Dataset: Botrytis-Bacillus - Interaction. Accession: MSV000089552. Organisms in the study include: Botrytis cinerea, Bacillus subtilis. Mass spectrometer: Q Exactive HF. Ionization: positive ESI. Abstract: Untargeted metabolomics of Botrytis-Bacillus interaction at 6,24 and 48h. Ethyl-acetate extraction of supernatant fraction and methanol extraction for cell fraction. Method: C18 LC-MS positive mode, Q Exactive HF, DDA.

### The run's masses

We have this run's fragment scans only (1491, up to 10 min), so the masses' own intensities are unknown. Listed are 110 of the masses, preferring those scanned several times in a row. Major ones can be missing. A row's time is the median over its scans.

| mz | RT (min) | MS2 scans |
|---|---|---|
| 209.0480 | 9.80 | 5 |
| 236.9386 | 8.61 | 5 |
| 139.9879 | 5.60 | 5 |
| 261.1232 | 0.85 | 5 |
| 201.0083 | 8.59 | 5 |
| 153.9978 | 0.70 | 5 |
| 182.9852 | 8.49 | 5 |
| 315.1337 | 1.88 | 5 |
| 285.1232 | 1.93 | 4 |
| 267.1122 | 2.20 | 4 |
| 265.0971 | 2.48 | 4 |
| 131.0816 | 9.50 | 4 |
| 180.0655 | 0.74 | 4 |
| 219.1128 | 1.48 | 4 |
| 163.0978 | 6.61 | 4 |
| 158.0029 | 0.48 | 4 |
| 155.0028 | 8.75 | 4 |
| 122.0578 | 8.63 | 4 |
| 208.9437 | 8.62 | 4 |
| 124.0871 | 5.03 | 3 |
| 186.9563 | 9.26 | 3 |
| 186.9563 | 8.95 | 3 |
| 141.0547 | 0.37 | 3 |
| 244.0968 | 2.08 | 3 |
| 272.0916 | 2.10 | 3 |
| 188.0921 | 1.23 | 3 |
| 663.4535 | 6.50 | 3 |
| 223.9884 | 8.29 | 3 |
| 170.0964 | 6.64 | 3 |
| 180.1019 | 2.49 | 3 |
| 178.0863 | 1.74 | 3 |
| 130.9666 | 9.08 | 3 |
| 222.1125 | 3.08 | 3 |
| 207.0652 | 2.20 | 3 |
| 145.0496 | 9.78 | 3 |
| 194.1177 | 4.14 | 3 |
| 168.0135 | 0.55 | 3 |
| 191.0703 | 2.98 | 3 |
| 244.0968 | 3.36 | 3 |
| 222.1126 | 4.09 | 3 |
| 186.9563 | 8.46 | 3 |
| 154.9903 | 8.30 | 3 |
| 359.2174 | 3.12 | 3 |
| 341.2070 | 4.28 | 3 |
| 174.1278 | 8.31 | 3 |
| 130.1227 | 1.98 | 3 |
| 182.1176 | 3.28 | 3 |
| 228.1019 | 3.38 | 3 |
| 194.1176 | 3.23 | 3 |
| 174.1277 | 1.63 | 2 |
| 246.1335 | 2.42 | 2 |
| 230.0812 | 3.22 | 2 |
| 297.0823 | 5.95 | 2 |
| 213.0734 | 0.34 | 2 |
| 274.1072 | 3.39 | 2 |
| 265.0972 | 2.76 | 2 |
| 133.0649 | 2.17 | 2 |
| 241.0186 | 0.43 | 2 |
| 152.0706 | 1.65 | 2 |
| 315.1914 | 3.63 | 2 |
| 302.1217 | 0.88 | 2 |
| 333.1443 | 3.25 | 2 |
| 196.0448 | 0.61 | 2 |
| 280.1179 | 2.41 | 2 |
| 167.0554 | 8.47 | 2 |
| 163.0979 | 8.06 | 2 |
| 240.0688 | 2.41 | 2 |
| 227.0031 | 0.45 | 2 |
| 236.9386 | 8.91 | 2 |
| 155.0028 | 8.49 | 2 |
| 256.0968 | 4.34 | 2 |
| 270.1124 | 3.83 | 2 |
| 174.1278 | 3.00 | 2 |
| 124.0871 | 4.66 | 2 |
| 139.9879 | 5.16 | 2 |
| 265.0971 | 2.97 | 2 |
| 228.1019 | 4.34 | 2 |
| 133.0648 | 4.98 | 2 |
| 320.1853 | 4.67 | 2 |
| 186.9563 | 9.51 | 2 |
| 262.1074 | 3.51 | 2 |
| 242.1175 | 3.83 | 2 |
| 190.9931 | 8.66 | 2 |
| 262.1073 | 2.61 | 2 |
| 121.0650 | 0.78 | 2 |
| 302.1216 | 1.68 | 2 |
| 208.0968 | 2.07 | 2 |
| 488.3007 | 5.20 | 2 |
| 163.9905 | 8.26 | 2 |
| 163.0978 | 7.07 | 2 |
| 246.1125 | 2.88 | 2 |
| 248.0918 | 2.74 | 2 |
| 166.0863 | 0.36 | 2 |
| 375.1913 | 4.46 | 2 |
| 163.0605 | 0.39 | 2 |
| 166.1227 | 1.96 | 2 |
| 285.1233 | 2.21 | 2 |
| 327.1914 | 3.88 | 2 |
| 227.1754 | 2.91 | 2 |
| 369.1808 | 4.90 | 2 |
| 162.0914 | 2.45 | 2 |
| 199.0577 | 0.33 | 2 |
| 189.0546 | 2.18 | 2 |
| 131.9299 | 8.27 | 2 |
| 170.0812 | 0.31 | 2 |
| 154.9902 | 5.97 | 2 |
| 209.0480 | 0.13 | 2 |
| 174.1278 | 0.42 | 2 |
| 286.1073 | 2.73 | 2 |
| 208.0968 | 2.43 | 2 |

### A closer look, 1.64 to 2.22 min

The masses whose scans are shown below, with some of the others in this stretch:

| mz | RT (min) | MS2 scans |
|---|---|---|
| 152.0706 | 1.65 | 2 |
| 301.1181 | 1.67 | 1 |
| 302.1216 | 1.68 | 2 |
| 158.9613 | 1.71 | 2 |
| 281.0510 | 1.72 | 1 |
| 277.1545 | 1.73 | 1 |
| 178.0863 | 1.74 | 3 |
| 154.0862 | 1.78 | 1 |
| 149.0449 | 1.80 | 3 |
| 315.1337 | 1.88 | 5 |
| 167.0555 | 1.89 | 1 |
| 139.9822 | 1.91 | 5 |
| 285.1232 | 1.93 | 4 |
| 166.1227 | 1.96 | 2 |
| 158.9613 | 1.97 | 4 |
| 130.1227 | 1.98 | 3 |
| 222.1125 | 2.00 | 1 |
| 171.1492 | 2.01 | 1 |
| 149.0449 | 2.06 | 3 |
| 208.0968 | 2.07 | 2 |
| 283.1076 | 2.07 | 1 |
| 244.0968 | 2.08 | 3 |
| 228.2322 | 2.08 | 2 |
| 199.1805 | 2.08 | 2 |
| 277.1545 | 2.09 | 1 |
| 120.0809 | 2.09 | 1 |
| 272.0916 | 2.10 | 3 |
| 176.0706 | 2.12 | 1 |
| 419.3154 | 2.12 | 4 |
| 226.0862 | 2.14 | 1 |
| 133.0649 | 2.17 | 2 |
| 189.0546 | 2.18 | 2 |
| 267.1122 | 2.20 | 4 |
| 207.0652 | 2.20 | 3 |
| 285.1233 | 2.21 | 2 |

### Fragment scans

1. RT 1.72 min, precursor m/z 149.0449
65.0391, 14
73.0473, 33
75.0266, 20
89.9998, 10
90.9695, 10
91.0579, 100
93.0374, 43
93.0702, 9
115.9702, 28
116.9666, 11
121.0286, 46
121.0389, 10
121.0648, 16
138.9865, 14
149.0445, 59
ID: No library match. Formula: undetermined.

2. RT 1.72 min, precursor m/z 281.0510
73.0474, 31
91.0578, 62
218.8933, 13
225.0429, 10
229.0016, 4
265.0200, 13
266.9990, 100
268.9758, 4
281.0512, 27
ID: Reads as siloxane background ion.

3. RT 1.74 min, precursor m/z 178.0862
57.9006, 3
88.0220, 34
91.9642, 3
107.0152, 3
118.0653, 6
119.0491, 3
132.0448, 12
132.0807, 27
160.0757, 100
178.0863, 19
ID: Ion C10H12NO2+, likely [M+H]+ of C10H11NO2; structure open.
Ranked candidates for C10H11NO2 [M+H]+:
0.09 3-(2-hydroxyethyl)-1,3-dihydroindol-2-one, O=C1Nc2ccccc2C1CCO
0.08 3-hydroxy-1,3,4,5-tetrahydro-1-benzazepin-2-one, O=C1Nc2ccccc2CCC1O
0.04 3a-Hydroxyfuroindoline, OC12CCOC1Nc1ccccc12
0.03 CC1c2ccccc2NC(=O)C1O (in silico)
0.76 not listed
Assigned peaks:
178.0863 precursor
160.0757 C10H10NO+ loss of H2O
132.0807 C9H10N+ loss of CH2O2
132.0448 C8H6NO+ loss of C2H6O
118.0653 C8H8N+ loss of C2H4O2

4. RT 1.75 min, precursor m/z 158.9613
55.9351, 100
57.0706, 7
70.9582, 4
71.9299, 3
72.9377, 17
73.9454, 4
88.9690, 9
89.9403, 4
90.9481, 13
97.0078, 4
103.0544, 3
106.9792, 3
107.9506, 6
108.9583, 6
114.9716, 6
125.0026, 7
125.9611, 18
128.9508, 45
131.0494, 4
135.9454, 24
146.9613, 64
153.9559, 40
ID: Reads as salt cluster ion.

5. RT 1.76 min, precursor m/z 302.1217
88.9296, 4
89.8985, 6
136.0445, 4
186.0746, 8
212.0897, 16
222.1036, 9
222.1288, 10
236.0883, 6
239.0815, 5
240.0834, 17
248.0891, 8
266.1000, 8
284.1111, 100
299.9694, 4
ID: The ion is C16H17N2O4+. What was isolated is the M+1 isotope of that ion.

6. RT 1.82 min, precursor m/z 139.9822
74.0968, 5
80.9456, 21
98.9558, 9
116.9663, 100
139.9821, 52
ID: Reads as inorganic or metal-containing ion.

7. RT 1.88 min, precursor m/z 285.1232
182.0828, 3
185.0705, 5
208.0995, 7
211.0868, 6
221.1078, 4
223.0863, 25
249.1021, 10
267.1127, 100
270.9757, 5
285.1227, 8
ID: [M+H]+ of C16H16N2O3; a weak lead is Fusarindole D, O=C(CCC(O)CO)c1nccc2c1[nH]c1ccccc12 or something close to it. Class: Harmala alkaloids.
Ranked candidates for C16H16N2O3 [M+H]+:
0.31 Fusarindole D, O=C(CCC(O)CO)c1nccc2c1[nH]c1ccccc12
0.08 Fusarindole E, O=C(c1nccc2c1[nH]c1ccccc12)C(O)CCCO
0.03 CC(O)C(O)CC(=O)c1nccc2c1[nH]c1ccccc12 (in silico)
0.58 not listed
Assigned peaks:
285.1227 precursor
267.1127 C16H15N2O2+ loss of H2O
249.1021 C16H13N2O+ loss of 2 H2O
223.0863 C14H11N2O+ loss of C2H6O2
211.0868 C13H11N2O+ loss of C3H6O2
185.0705 C11H9N2O+

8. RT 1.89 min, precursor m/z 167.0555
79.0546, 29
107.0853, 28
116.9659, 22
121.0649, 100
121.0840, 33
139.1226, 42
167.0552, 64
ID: Reads as inorganic or metal-containing ion. This scan alone may not settle the call.

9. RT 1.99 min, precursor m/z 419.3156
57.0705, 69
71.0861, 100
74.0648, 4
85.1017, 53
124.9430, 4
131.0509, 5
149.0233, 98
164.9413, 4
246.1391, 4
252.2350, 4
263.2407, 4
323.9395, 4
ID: Ion C26H43O4+, likely [M+H]+ of C26H42O4; structure open. Class: Benzene and substituted derivatives.
Assigned peaks:
149.0233 C8H5O3+
85.1017 C6H13+
71.0861 C5H11+
57.0705 C4H9+

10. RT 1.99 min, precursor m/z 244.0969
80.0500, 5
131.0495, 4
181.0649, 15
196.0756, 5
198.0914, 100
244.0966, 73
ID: The ion is C14H14NO3+.
Assigned peaks:
244.0966 precursor
198.0914 C13H12NO+ loss of CH2O2
196.0756 C13H10NO+ loss of CH4O2
181.0649 C13H9O+ loss of CH5NO2
131.0495 C9H7O+
80.0500 C5H6N+

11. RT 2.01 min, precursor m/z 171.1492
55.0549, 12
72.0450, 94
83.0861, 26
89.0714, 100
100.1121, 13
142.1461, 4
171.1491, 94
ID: Ion C9H19N2O+, likely [M+H]+ of C9H18N2O; structure open.
Ranked candidates for C9H18N2O [M+H]+:
0.28 3-Cyclohexyl-1,1-dimethylurea, CN(C)C(=O)NC1CCCCC1
0.72 not listed
Assigned peaks:
171.1491 precursor
100.1121 C6H14N+ loss of C3H5NO
89.0714 C3H9N2O+ loss of C6H10
83.0861 C6H11+ loss of C3H8N2O
72.0450 C3H6NO+ loss of C6H13N
55.0549 C4H7+

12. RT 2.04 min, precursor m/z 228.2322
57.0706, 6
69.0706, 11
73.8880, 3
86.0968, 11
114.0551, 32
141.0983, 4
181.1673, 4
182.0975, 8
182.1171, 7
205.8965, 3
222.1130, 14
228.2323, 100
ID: Ion formula probably C14H30NO+.

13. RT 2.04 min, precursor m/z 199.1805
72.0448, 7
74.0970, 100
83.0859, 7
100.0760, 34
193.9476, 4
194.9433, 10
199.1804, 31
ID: Ion C11H23N2O+, likely [M+H]+ of C11H22N2O; structure open.
Ranked candidates for C11H22N2O [M+H]+:
0.20 3-cyclohexyl-1,1-diethylurea, CCN(CC)C(=O)NC1CCCCC1
0.80 not listed
Assigned peaks:
199.1804 precursor
100.0760 C5H10NO+ loss of C6H13N
83.0859 C6H11+
74.0970 C4H12N+
72.0448 C3H6NO+

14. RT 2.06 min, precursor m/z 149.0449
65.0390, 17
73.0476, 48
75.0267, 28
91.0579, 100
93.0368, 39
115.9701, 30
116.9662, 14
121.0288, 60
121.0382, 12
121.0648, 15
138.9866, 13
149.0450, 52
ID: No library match. Formula: undetermined.

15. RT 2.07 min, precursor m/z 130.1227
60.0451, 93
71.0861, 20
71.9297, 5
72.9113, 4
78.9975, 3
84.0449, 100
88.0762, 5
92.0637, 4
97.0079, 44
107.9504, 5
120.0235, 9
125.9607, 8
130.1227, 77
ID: Ion C7H16NO+, likely [M+H]+ of C7H15NO; structure open.

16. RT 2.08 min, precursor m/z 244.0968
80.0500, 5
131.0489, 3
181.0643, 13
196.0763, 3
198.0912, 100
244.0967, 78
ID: The ion is C14H14NO3+.
Assigned peaks:
244.0967 precursor
198.0912 C13H12NO+ loss of CH2O2
181.0643 C13H9O+ loss of CH5NO2
80.0500 C5H6N+

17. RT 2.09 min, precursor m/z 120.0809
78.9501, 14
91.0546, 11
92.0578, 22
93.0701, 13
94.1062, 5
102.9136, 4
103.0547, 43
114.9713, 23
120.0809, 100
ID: The ion is C8H10N+.

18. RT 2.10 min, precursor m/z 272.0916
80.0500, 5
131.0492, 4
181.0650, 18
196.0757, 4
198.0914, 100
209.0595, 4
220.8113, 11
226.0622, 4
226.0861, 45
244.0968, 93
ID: The ion is C15H14NO4+. Class: Carboxylic acids and derivatives.
Ranked candidates for C15H13NO4 [M+H]+:
0.10 O=Cc1ccc2n1C(Cc1ccc(O)cc1)C(=O)OC2
0.90 not listed
Assigned peaks:
244.0968 C14H14NO3+ loss of CO
226.0861 C14H12NO2+ loss of CH2O2
198.0914 C13H12NO+ loss of C2H2O3
181.0650 C13H9O+ loss of C2H5NO3
131.0492 C9H7O+
80.0500 C5H6N+

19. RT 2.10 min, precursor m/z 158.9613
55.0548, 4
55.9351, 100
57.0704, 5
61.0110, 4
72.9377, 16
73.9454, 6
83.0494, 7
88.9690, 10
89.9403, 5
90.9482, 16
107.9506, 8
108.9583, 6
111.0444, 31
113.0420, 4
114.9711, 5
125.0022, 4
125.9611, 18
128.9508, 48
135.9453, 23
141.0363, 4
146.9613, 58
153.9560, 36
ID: Reads as salt cluster ion.

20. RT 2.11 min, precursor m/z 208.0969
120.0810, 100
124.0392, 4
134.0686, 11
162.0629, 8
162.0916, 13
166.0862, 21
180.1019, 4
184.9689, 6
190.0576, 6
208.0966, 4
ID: The ion is C11H14NO3+. Class: Carboxylic acids and derivatives.
Assigned peaks:
208.0966 precursor
180.1019 C10H14NO2+ loss of CO
166.0862 C9H12NO2+ loss of C2H2O
162.0916 C10H12NO+ loss of CH2O2
120.0810 C8H10N+ loss of C3H4O3

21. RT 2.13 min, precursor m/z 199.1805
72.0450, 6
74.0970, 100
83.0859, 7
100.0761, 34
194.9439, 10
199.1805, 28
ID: Ion C11H23N2O+, likely [M+H]+ of C11H22N2O; structure open. Class: Organic carbonic acids and derivatives.
Ranked candidates for C11H22N2O [M+H]+:
0.20 3-cyclohexyl-1,1-diethylurea, CCN(CC)C(=O)NC1CCCCC1
0.80 not listed
Assigned peaks:
199.1805 precursor
100.0761 C5H10NO+ loss of C6H13N
83.0859 C6H11+
74.0970 C4H12N+
72.0450 C3H6NO+

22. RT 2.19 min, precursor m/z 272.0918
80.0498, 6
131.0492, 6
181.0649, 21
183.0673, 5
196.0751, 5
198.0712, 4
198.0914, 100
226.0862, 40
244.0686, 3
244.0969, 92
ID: The ion is C15H14NO4+.
Ranked candidates for C15H13NO4 [M+H]+:
0.10 O=Cc1ccc2n1C(Cc1ccc(O)cc1)C(=O)OC2
0.90 not listed
Assigned peaks:
244.0969 C14H14NO3+ loss of CO
226.0862 C14H12NO2+ loss of CH2O2
198.0914 C13H12NO+ loss of C2H2O3
196.0751 C13H10NO+ loss of C2H4O3
181.0649 C13H9O+ loss of C2H5NO3
131.0492 C9H7O+
80.0498 C5H6N+

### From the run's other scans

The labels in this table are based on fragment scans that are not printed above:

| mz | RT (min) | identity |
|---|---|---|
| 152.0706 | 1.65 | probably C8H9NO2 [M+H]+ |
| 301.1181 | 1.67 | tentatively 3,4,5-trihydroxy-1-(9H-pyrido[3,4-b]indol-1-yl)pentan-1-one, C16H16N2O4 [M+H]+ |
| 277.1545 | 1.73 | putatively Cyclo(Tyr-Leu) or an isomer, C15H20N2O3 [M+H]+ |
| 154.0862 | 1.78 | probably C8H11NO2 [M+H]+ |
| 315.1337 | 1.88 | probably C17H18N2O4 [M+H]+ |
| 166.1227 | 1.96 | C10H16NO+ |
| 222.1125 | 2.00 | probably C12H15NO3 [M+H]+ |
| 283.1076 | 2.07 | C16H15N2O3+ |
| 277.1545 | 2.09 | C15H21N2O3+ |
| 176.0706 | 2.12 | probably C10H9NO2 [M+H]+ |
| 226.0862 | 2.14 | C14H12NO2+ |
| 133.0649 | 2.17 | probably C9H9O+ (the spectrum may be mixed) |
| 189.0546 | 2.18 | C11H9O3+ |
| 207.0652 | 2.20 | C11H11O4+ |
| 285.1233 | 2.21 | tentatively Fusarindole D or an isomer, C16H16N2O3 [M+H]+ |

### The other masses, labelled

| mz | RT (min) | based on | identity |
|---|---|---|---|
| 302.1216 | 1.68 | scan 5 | perhaps an isotope peak of C16H17N2O4+ |
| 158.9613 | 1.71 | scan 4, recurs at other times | probably a salt cluster ion (perhaps background, or a peak's tail) |
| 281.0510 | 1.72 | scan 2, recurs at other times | probably a siloxane background ion (perhaps background, or a peak's tail) |
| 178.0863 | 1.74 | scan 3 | probably C10H11NO2 [M+H]+ |
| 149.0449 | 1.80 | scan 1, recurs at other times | unknown (perhaps background, or a peak's tail) |
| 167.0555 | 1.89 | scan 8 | probably an inorganic or metal-containing ion |
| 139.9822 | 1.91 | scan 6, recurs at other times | probably an inorganic or metal-containing ion (perhaps background, or a peak's tail) |
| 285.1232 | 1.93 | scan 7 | tentatively Fusarindole D or an isomer, C16H16N2O3 [M+H]+ |
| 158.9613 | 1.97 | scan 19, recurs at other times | probably a salt cluster ion (perhaps background, or a peak's tail) |
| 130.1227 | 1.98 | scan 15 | probably C7H15NO [M+H]+ |
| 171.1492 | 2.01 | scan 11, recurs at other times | probably C9H18N2O [M+H]+ (perhaps background, or a peak's tail) |
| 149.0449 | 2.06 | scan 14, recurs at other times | unknown (perhaps background, or a peak's tail) |
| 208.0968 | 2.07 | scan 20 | C11H14NO3+ |
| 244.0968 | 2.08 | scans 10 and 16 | C14H14NO3+ |
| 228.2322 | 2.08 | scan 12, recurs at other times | tentatively C14H30NO+ (perhaps background, or a peak's tail) |
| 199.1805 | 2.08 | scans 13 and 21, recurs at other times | probably C11H22N2O [M+H]+ (perhaps background, or a peak's tail) |
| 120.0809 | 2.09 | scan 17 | probably C8H10N+ |
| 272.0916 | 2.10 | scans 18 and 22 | C15H14NO4+ |
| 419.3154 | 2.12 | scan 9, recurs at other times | probably C26H42O4 [M+H]+ (perhaps background, or a peak's tail) |
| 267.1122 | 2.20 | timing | probably [M+H-H2O]+ of the molecule that gives 285.1233 (tentatively Fusarindole D or an isomer) |

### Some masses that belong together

- At 2.21 min, 2 masses probably come from one molecule, tentatively Fusarindole D or an isomer (C16H16N2O3): 285.1233 [M+H]+ and 267.1122 [M+H-H2O]+.